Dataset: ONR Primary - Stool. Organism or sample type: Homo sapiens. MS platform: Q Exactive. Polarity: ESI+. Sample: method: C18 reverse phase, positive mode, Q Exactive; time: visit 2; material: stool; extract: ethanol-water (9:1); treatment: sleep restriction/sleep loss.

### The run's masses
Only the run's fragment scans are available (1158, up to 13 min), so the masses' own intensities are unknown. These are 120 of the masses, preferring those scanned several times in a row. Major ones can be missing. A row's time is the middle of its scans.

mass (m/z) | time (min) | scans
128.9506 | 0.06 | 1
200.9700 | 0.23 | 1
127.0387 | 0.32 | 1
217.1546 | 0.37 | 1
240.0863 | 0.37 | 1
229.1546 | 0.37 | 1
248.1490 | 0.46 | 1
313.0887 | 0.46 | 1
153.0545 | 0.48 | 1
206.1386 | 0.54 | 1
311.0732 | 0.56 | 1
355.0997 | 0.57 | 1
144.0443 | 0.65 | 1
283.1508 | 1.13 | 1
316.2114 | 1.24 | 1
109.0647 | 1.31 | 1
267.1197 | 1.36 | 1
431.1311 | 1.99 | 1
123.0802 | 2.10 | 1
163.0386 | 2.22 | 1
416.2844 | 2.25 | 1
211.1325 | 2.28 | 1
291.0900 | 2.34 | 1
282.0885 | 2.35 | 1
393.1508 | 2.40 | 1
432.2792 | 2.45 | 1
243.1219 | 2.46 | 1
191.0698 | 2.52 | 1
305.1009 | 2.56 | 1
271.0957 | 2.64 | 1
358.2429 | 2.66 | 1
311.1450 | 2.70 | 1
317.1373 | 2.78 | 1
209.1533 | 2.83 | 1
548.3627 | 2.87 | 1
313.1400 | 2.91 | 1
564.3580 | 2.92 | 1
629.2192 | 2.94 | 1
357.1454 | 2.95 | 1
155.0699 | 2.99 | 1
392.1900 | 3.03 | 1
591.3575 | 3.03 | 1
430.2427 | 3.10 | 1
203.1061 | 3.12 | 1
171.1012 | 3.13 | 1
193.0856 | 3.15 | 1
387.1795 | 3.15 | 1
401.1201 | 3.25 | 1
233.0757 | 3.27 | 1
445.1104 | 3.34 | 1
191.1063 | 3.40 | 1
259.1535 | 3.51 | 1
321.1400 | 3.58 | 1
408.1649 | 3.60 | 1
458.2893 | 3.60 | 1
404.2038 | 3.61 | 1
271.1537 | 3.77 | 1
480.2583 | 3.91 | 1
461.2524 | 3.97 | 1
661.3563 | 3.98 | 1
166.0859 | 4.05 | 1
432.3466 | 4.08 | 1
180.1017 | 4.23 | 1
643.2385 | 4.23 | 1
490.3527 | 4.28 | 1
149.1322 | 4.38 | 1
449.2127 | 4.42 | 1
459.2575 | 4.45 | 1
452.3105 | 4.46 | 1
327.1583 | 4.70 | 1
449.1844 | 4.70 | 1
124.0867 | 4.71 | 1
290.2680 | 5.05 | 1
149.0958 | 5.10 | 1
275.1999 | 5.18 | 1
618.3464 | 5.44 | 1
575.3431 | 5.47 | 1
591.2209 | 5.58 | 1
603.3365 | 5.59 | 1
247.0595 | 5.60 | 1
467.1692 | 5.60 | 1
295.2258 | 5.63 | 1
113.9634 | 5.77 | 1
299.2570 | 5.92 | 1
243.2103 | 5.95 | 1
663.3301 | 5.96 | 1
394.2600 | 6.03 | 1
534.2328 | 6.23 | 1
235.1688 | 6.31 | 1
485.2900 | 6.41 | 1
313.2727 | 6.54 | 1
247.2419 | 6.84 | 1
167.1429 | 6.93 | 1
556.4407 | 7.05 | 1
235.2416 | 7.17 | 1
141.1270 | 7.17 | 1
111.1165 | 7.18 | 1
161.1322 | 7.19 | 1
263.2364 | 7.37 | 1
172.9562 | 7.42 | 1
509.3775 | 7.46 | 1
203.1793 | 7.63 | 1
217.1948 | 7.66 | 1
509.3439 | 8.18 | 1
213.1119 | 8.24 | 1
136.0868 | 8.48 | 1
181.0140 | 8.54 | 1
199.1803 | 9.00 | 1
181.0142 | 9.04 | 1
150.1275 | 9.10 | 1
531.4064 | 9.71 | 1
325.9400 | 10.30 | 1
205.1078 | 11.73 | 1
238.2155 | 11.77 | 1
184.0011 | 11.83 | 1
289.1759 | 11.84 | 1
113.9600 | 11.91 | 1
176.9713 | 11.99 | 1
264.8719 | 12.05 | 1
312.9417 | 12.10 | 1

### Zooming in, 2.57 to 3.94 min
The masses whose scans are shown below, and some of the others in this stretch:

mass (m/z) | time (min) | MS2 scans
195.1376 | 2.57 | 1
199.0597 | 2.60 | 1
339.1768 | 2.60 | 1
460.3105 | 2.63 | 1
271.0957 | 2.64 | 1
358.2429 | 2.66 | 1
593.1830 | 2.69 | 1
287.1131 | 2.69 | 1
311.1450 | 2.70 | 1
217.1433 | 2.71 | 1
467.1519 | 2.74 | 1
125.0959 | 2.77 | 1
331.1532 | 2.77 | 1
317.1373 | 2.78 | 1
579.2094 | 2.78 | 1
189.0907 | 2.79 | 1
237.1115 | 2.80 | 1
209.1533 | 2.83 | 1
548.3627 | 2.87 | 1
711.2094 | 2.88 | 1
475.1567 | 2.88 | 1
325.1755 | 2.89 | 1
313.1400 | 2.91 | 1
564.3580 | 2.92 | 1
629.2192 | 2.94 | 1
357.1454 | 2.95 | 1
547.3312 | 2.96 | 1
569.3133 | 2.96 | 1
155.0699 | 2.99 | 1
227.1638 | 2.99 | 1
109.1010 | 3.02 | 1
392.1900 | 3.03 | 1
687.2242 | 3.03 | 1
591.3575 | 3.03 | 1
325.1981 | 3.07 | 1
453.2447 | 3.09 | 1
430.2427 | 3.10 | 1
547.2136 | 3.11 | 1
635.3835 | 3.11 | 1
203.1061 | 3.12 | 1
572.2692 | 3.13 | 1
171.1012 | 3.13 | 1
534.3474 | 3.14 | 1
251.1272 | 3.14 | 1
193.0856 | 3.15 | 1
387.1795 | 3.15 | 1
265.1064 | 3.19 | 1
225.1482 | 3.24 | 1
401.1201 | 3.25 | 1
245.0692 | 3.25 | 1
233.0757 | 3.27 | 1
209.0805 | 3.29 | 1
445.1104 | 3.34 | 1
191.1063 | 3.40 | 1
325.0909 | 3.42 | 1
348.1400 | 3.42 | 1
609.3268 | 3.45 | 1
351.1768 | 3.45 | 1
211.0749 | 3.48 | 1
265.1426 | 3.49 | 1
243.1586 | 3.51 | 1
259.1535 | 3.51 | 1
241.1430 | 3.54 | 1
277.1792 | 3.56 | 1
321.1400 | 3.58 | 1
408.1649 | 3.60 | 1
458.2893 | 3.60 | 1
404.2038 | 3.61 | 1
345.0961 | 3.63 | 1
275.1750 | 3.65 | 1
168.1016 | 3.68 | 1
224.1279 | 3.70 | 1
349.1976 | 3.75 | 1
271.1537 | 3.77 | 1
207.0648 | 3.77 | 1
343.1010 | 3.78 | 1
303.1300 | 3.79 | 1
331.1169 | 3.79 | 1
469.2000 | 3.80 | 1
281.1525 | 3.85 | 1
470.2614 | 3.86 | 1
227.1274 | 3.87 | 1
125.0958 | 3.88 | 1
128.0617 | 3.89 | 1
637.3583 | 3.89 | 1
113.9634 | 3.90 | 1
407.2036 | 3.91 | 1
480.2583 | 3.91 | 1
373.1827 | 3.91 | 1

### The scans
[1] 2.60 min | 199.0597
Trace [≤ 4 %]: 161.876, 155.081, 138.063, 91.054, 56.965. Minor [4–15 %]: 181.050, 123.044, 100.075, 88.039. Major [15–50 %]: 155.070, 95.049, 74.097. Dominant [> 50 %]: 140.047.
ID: [M+H]+ of C9H10O5; best candidate, uncertain: Syringic acid, COc1cc(C(=O)O)cc(OC)c1O.
Chance of each structure for C9H10O5 [M+H]+:
- Syringic acid, COc1cc(C(=O)O)cc(OC)c1O 0.58
- 3-Hydroxy-4,5-dimethoxybenzoic acid, COc1cc(C(=O)O)cc(O)c1OC 0.05
- other 0.37
Peak assignments:
- 95.049 = C6H7O+
- 123.044 = C7H7O2+
- 140.047 = C7H8O3+•
- 155.070 = C8H11O3+
- 181.050 = C9H9O4+

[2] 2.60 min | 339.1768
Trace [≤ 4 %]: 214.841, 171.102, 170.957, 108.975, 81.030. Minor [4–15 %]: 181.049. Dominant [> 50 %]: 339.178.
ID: Ion formula probably C16H28NaO6+. This scan alone may not settle the call.
Peak assignments:
- 171.102 = C9H15O3+
- 181.049 = C9H9O4+
- 339.178 = precursor

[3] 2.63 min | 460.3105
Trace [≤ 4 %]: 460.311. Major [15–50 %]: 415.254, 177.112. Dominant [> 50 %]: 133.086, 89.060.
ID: [M+NH4]+ of C20H42O10; best candidate, uncertain: PEG-10EO, CCOCCOCCOCCOCCOCCOCCOCCOCCOCCO.
Chance of each structure for C20H42O10 [M+NH4]+:
- PEG-10EO, CCOCCOCCOCCOCCOCCOCCOCCOCCOCCO 0.54
- other 0.46
Peak assignments:
- 89.060 = C4H9O2+
- 133.086 = C6H13O3+
- 177.112 = C8H17O4+
- 415.254 = C18H39O10+
- 460.311 = precursor

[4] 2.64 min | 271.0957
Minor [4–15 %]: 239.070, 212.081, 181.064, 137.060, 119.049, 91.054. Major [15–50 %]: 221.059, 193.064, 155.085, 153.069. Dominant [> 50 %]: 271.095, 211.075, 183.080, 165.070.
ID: [M+H]+ of C16H14O4; a weak lead is COc1cc(C=Cc2ccc(O)c(C=O)c2)ccc1O or something close to it.
Chance of each structure for C16H14O4 [M+H]+:
- COc1cc(C=Cc2ccc(O)c(C=O)c2)ccc1O 0.12
- COc1cc(C=Cc2ccc(O)cc2)cc(C=O)c1O (in silico) 0.05
- other 0.83
Peak assignments:
- 91.054 = C7H7+
- 119.049 = C8H7O+
- 137.060 = C8H9O2+
- 153.069 = C12H9+
- 155.085 = C12H11+
- 165.070 = C13H9+
- 181.064 = C13H9O+
- 183.080 = C13H11O+
- 193.064 = C14H9O+
- 211.075 = C14H11O2+
- 221.059 = C15H9O2+
- 239.070 = C15H11O3+
- 271.095 = precursor

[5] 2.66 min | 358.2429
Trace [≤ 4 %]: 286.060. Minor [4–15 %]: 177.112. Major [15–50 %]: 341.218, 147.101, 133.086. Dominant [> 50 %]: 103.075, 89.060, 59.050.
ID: Likely COCCOCCOCCOCCOCCOCCOCCO (C15H32O8, [M+NH4]+).
Chance of each structure for C15H32O8 [M+NH4]+:
- COCCOCCOCCOCCOCCOCCOCCO 0.79
- other 0.21
Peak assignments:
- 59.050 = C3H7O+
- 89.060 = C4H9O2+
- 103.075 = C5H11O2+ (piece *CCOCCOC)
- 133.086 = C6H13O3+
- 147.101 = C7H15O3+ (piece *CCOCCOCCOC)
- 177.112 = C8H17O4+
- 341.218 = C15H33O8+

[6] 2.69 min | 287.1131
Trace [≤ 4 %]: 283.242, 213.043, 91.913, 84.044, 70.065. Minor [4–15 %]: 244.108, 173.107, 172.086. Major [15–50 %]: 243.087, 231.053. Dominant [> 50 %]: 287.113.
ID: Ion formula C14H15N4O3+; adduct and structure open.
Peak assignments:
- 70.065 = C4H8N+
- 84.044 = C4H6NO+
- 172.086 = C10H10N3+
- 173.107 = C11H13N2+
- 243.087 = C12H11N4O2+
- 244.108 = C13H14N3O2+
- 287.113 = precursor

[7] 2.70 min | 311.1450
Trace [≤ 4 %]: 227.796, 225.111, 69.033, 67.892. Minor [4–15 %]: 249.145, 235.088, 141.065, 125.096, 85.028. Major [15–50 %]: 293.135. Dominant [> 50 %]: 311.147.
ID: Ion formula C14H24NaO6+; adduct and structure open. This scan alone may not settle the call.
Peak assignments:
- 69.033 = C4H5O+
- 85.028 = C4H5O2+
- 125.096 = C8H13O+
- 225.111 = C12H17O4+
- 293.135 = C14H22NaO5+
- 311.147 = precursor

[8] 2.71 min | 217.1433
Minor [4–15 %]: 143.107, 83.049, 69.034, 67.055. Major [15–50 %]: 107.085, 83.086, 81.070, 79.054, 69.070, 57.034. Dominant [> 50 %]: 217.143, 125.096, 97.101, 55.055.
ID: A weak lead: MG 8:0;O, C11H22O5, [M+H-H2O]+.
Peak assignments:
- 55.055 = C4H7+
- 57.034 = C3H5O+
- 67.055 = C5H7+
- 69.034 = C4H5O+
- 69.070 = C5H9+
- 79.054 = C6H7+
- 81.070 = C6H9+
- 83.049 = C5H7O+
- 83.086 = C6H11+
- 97.101 = C7H13+
- 107.085 = C8H11+
- 125.096 = C8H13O+
- 143.107 = C8H15O2+
- 217.143 = precursor

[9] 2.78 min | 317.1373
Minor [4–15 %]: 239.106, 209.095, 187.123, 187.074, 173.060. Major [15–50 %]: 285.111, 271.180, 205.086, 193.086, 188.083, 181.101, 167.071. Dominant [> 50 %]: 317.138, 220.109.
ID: C18H21O5+; most likely C18H20O5 as [M+H]+. No structure assigned.
Peak assignments:
- 167.071 = C9H11O3+
- 173.060 = C11H9O2+
- 181.101 = C14H13+
- 187.074 = C12H11O2+
- 188.083 = C12H12O2+•
- 193.086 = C11H13O3+
- 205.086 = C12H13O3+
- 209.095 = C15H13O+
- 220.109 = C13H16O3+•
- 239.106 = C16H15O2+
- 285.111 = C17H17O4+
- 317.138 = precursor

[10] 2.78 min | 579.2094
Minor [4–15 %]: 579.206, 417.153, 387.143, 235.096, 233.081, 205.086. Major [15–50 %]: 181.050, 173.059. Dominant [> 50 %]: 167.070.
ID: Formula candidates: C32H32N2NaO7+, score 0.30. By mass alone: 167.070 C9H11O3+.

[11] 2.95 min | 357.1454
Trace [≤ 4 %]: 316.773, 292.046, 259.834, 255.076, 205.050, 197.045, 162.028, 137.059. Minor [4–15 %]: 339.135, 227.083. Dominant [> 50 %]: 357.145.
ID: Ion formula probably C14H26N2NaO5S+. This ion alone may not settle the call.
Peak assignments:
- 137.059 = C8H9O2+
- 205.050 = C6H14NaO4S+
- 227.083 = C8H16N2NaO2S+
- 255.076 = C9H16N2NaO3S+
- 339.135 = C14H24N2NaO4S+
- 357.145 = precursor

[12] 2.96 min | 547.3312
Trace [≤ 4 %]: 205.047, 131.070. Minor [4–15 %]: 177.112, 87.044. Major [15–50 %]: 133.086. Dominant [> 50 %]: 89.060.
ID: [M+H]+ of C24H50O13; probably dodecaethylene glycol, OCCOCCOCCOCCOCCOCCOCCOCCOCCOCCOCCOCCO or a near isomer. Class: Organooxygen compounds.
Chance of each structure for C24H50O13 [M+H]+:
- dodecaethylene glycol, OCCOCCOCCOCCOCCOCCOCCOCCOCCOCCOCCOCCO 0.49
- other 0.51
Peak assignments:
- 87.044 = C4H7O2+
- 89.060 = C4H9O2+
- 133.086 = C6H13O3+
- 177.112 = C8H17O4+

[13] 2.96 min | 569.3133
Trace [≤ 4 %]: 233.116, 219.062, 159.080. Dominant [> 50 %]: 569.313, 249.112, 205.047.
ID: Comes out with scan 12, and together they fit one molecule, C24H50O13, as [M+H]+ there and [M+Na]+ here. Likely dodecaethylene glycol, OCCOCCOCCOCCOCCOCCOCCOCCOCCOCCOCCOCCO (C24H50O13, [M+Na]+). Class: Organooxygen compounds. This ion alone may not settle the call.
Peak assignments:
- 249.112 = C14H17O4+
- 569.313 = precursor

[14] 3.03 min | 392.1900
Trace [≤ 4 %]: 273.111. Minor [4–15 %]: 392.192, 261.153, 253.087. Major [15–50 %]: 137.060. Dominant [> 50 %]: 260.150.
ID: Likely magnesium adduct ion: MgC16H33N2O5Cl+.

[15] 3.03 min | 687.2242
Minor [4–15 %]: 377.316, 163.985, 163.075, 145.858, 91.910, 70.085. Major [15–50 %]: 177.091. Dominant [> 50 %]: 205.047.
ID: Formula candidates: C32H45BrN2NaO8+, score 0.09.

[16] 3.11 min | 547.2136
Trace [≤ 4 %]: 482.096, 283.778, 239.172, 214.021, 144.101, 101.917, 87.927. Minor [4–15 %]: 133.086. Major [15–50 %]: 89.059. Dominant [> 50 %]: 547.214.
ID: By mass alone: 144.101 C7H14NO2+, 133.086 C6H13O3+, 89.059 C4H9O2+. Often a marker: 133.086 (polyethylene glycol unit), 89.059 (polyethylene glycol unit); isomers are possible.

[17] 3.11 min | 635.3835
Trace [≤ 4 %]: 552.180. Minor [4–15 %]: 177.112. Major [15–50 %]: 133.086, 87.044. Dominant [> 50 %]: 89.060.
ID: [M+H]+ of C28H58O15; probably HO-PEG14-OH, OCCOCCOCCOCCOCCOCCOCCOCCOCCOCCOCCOCCOCCOCCO or a near isomer. Class: Organooxygen compounds.
Chance of each structure for C28H58O15 [M+H]+:
- HO-PEG14-OH, OCCOCCOCCOCCOCCOCCOCCOCCOCCOCCOCCOCCOCCOCCO 0.41
- other 0.59
Peak assignments:
- 87.044 = C4H7O2+
- 89.060 = C4H9O2+
- 133.086 = C6H13O3+
- 177.112 = C8H17O4+

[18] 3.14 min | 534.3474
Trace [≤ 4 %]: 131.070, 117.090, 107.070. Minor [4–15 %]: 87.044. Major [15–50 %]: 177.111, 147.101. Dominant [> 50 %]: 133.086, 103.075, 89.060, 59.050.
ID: Likely COCCOCCOCCOCCOCCOCCOCCOCCOCCOCCOCCO (C23H48O12, [M+NH4]+).
Chance of each structure for C23H48O12 [M+NH4]+:
- COCCOCCOCCOCCOCCOCCOCCOCCOCCOCCOCCO 0.72
- other 0.28
Peak assignments:
- 59.050 = C3H7O+
- 87.044 = C4H7O2+
- 89.060 = C4H9O2+
- 103.075 = C5H11O2+ (piece *CCOCCOC)
- 133.086 = C6H13O3+
- 147.101 = C7H15O3+ (piece *CCOCCOCCOC)
- 177.111 = C8H17O4+

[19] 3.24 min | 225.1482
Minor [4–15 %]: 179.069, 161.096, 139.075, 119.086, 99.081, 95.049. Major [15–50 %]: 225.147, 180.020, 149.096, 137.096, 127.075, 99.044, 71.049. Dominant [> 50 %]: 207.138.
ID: C13H21O3+; most likely C13H20O3 as [M+H]+. No structure assigned.
Peak assignments:
- 71.049 = C4H7O+
- 95.049 = C6H7O+
- 99.044 = C5H7O2+
- 99.081 = C6H11O+
- 119.086 = C9H11+
- 127.075 = C7H11O2+
- 137.096 = C9H13O+
- 139.075 = C8H11O2+
- 149.096 = C10H13O+
- 161.096 = C11H13O+
- 207.138 = C13H19O2+
- 225.147 = precursor

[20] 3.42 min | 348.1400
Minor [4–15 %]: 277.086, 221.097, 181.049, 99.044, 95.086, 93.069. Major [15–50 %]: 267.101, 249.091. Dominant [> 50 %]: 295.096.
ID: By mass alone: 99.044 C5H7O2+, 95.086 C7H11+.

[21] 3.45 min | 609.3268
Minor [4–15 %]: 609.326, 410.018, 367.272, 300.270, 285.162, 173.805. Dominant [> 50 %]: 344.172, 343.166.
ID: Ion formula probably C33H45N4O7+. Class: Tetrapyrroles and derivatives.
Peak assignments:
- 344.172 = C19H24N2O4+•
- 609.326 = precursor

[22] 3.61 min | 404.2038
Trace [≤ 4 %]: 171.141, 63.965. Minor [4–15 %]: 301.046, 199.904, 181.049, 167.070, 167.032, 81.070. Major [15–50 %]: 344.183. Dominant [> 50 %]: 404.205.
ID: Ion formula probably C20H31NNaO6+.
Peak assignments:
- 81.070 = C6H9+
- 167.032 = C6H8NaO4+
- 167.070 = C9H11O3+
- 181.049 = C9H9O4+
- 344.183 = C18H27NNaO4+
- 404.205 = precursor

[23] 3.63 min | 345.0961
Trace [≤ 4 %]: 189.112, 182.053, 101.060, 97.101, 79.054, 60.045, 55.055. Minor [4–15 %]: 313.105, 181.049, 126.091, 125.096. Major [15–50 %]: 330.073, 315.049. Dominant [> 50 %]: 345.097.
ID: C18H17O7+; most likely C18H16O7 as [M+H]+. No structure assigned. Class: Flavonoids.
Chance of each structure for C18H16O7 [M+H]+:
- Cirsilineol, COc1cc(-c2cc(=O)c3c(O)c(OC)c(OC)cc3o2)ccc1O 0.13
- Xanthomicrol, COc1c(OC)c(O)c2c(=O)cc(-c3ccc(O)cc3)oc2c1OC 0.05
- Eupatorin, COc1ccc(-c2cc(=O)c3c(O)c(OC)c(OC)cc3o2)cc1O 0.04
- Ayanin, COc1cc(O)c2c(=O)c(OC)c(-c3ccc(OC)c(O)c3)oc2c1 0.04
- other 0.74
Peak assignments:
- 55.055 = C4H7+
- 79.054 = C6H7+
- 101.060 = C5H9O2+
- 181.049 = C9H9O4+
- 315.049 = C16H11O7+
- 330.073 = C17H14O7+•
- 345.097 = precursor

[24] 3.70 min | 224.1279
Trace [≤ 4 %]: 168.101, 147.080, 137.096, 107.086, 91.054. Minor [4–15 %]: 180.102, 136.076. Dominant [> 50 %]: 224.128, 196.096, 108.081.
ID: Ion formula probably C12H18NO3+.
Peak assignments:
- 107.086 = C8H11+
- 108.081 = C7H10N+
- 136.076 = C8H10NO+
- 137.096 = C9H13O+
- 168.101 = C9H14NO2+
- 180.102 = C10H14NO2+
- 196.096 = C10H14NO3+
- 224.128 = precursor

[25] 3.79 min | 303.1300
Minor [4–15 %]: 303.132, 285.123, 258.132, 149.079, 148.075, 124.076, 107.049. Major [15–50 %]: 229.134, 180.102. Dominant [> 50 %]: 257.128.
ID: By mass alone: 124.076 C7H10NO+, 107.049 C7H7O+.

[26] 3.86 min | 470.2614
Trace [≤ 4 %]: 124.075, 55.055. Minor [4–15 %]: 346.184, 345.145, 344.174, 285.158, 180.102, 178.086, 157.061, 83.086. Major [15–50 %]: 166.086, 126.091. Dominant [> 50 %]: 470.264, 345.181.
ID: By mass alone: 166.086 C9H12NO2+, 157.061 C6H9N2O3+, 126.091 C7H12NO+, 83.086 C6H11+.

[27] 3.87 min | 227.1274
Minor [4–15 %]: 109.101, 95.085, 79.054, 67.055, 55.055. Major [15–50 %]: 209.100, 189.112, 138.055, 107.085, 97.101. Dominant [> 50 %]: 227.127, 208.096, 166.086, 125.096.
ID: Ion formula C12H19O4+; adduct and structure open. This scan alone may not settle the call. Much of the strong signal is not assigned to this ion.

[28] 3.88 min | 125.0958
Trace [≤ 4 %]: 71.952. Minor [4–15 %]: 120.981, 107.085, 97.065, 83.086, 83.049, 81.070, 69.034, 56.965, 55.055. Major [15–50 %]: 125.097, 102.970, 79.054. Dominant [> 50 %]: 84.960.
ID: C8H13O+; most likely C8H12O as [M+H]+. No structure assigned. Much of the strong signal is not assigned to this ion.

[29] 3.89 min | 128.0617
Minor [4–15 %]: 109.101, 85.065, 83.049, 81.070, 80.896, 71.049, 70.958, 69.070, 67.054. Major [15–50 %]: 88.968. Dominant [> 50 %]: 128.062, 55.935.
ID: Unassigned.

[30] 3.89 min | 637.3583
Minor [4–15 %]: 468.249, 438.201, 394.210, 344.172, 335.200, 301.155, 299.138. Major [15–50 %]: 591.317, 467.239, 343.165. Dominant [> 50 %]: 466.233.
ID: Ion formula probably C35H49N4O7+.
Peak assignments:
- 299.138 = C17H19N2O3+
- 301.155 = C17H21N2O3+
- 335.200 = C23H27O2+
- 343.165 = C19H23N2O4+
- 344.172 = C19H24N2O4+•
- 438.201 = C24H28N3O5+
- 466.233 = C26H32N3O5+
- 468.249 = C26H34N3O5+
- 591.317 = C33H43N4O6+

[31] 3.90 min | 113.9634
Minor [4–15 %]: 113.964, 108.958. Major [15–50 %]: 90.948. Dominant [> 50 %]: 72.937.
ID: Likely iron adduct ion: FeC2H4NO+.

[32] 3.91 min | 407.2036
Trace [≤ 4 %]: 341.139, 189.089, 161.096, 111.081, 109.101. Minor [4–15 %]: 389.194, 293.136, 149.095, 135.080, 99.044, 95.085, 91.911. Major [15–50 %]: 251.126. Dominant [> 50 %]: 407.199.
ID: Precursor loses H2O to 389.194. By mass alone: 135.080 C9H11O+, 111.081 C7H11O+, 109.101 C8H13+, 99.044 C5H7O2+, 95.085 C7H11+.

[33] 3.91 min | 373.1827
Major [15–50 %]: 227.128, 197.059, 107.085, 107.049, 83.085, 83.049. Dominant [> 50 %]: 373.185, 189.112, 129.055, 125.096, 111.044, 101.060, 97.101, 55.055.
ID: Formula candidates: C16H30NaO8+, score 0.21. By mass alone: 129.055 C6H9O3+, 125.096 C8H13O+, 111.044 C6H7O2+, 107.085 C8H11+, 107.049 C7H7O+, 101.060 C5H9O2+, 97.101 C7H13+, 83.085 C6H11+, 83.049 C5H7O+, 55.055 C4H7+.

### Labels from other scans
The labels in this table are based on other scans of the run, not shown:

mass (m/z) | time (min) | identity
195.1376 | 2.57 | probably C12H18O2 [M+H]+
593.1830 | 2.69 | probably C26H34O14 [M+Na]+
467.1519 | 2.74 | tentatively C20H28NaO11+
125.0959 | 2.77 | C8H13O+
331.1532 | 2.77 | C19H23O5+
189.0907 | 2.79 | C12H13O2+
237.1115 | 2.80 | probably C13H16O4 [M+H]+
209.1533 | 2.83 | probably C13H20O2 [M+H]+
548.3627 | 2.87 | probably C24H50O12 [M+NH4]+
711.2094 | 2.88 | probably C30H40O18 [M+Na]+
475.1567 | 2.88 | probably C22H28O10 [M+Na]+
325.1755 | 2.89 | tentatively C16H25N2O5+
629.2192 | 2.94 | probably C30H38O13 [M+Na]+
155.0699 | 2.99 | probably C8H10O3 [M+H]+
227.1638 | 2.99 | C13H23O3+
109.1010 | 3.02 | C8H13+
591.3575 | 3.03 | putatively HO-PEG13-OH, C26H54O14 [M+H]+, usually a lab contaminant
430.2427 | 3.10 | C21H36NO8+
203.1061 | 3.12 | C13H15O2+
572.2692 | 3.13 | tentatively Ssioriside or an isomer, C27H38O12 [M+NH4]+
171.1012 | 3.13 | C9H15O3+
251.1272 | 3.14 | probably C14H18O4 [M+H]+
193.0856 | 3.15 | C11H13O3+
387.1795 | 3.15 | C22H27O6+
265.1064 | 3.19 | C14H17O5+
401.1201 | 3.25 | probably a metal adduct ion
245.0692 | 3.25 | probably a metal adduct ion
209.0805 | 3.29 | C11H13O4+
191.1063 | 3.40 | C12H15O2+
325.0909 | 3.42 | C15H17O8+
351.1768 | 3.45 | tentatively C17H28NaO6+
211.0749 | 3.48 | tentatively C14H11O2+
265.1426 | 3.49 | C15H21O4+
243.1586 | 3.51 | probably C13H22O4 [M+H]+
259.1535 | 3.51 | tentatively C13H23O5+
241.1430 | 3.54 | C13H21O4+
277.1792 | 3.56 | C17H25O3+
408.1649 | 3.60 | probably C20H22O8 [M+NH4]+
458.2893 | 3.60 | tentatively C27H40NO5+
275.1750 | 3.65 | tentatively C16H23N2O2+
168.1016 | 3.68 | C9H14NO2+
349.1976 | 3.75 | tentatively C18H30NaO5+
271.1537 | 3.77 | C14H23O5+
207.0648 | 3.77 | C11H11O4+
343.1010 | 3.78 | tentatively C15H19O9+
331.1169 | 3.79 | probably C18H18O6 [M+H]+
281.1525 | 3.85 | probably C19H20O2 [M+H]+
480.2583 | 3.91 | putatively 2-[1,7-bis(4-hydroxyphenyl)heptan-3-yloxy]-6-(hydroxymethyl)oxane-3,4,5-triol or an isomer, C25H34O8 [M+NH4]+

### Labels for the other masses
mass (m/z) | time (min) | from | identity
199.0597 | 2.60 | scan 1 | tentatively Syringic acid, C9H10O5 [M+H]+
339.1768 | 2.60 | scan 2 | tentatively C16H28NaO6+
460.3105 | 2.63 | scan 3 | tentatively PEG-10EO, C20H42O10 [M+NH4]+, usually a lab contaminant
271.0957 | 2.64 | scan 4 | tentatively COc1cc(C=Cc2ccc(O)c(C=O)c2)ccc1O or an isomer, C16H14O4 [M+H]+
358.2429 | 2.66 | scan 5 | likely COCCOCCOCCOCCOCCOCCOCCO, C15H32O8 [M+NH4]+, usually a lab contaminant
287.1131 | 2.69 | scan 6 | C14H15N4O3+
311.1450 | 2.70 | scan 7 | probably C14H24NaO6+
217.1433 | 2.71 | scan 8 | tentatively MG 8:0;O, C11H22O5 [M+H-H2O]+
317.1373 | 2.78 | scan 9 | probably C18H20O5 [M+H]+
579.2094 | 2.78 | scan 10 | no label
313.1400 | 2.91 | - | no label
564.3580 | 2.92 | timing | probably [M+NH4]+ of the molecule that gives 547.3312 (likely dodecaethylene glycol or an isomer), usually a lab contaminant
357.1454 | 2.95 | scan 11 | tentatively C14H26N2NaO5S+
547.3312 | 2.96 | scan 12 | likely dodecaethylene glycol or an isomer, C24H50O13 [M+H]+, usually a lab contaminant
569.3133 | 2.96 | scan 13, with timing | probably [M+Na]+ of the molecule that gives 547.3312 (likely dodecaethylene glycol or an isomer), usually a lab contaminant
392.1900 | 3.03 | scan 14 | probably a magnesium adduct ion
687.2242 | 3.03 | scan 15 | no label
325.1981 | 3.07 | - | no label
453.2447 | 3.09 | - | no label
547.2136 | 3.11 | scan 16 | no label
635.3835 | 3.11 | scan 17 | likely HO-PEG14-OH or an isomer, C28H58O15 [M+H]+, usually a lab contaminant
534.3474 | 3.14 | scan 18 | likely COCCOCCOCCOCCOCCOCCOCCOCCOCCOCCOCCO, C23H48O12 [M+NH4]+, usually a lab contaminant
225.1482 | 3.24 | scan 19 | probably C13H20O3 [M+H]+
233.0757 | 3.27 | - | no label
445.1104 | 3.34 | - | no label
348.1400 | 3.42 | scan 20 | no label
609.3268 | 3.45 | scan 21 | tentatively C33H45N4O7+
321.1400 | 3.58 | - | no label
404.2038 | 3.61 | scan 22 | tentatively C20H31NNaO6+
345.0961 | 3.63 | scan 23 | probably C18H16O7 [M+H]+
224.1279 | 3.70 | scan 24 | tentatively C12H18NO3+
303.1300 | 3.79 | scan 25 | no label
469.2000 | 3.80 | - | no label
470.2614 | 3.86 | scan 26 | no label
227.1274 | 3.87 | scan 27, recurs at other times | probably C12H19O4+ (the spectrum may be mixed) (perhaps background, or a peak's tail)
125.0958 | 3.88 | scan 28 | probably C8H12O [M+H]+ (the spectrum may be mixed)
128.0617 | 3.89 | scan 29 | no label
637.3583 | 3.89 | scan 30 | tentatively C35H49N4O7+
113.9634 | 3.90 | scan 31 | probably an iron adduct ion
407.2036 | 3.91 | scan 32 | no label
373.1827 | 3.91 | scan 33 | no label

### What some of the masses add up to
- At 2.96 min, 3 masses probably come from one molecule, likely dodecaethylene glycol or an isomer (C24H50O13), usually a lab contaminant: 547.3312 [M+H]+, 569.3133 [M+Na]+ and 564.3580 [M+NH4]+.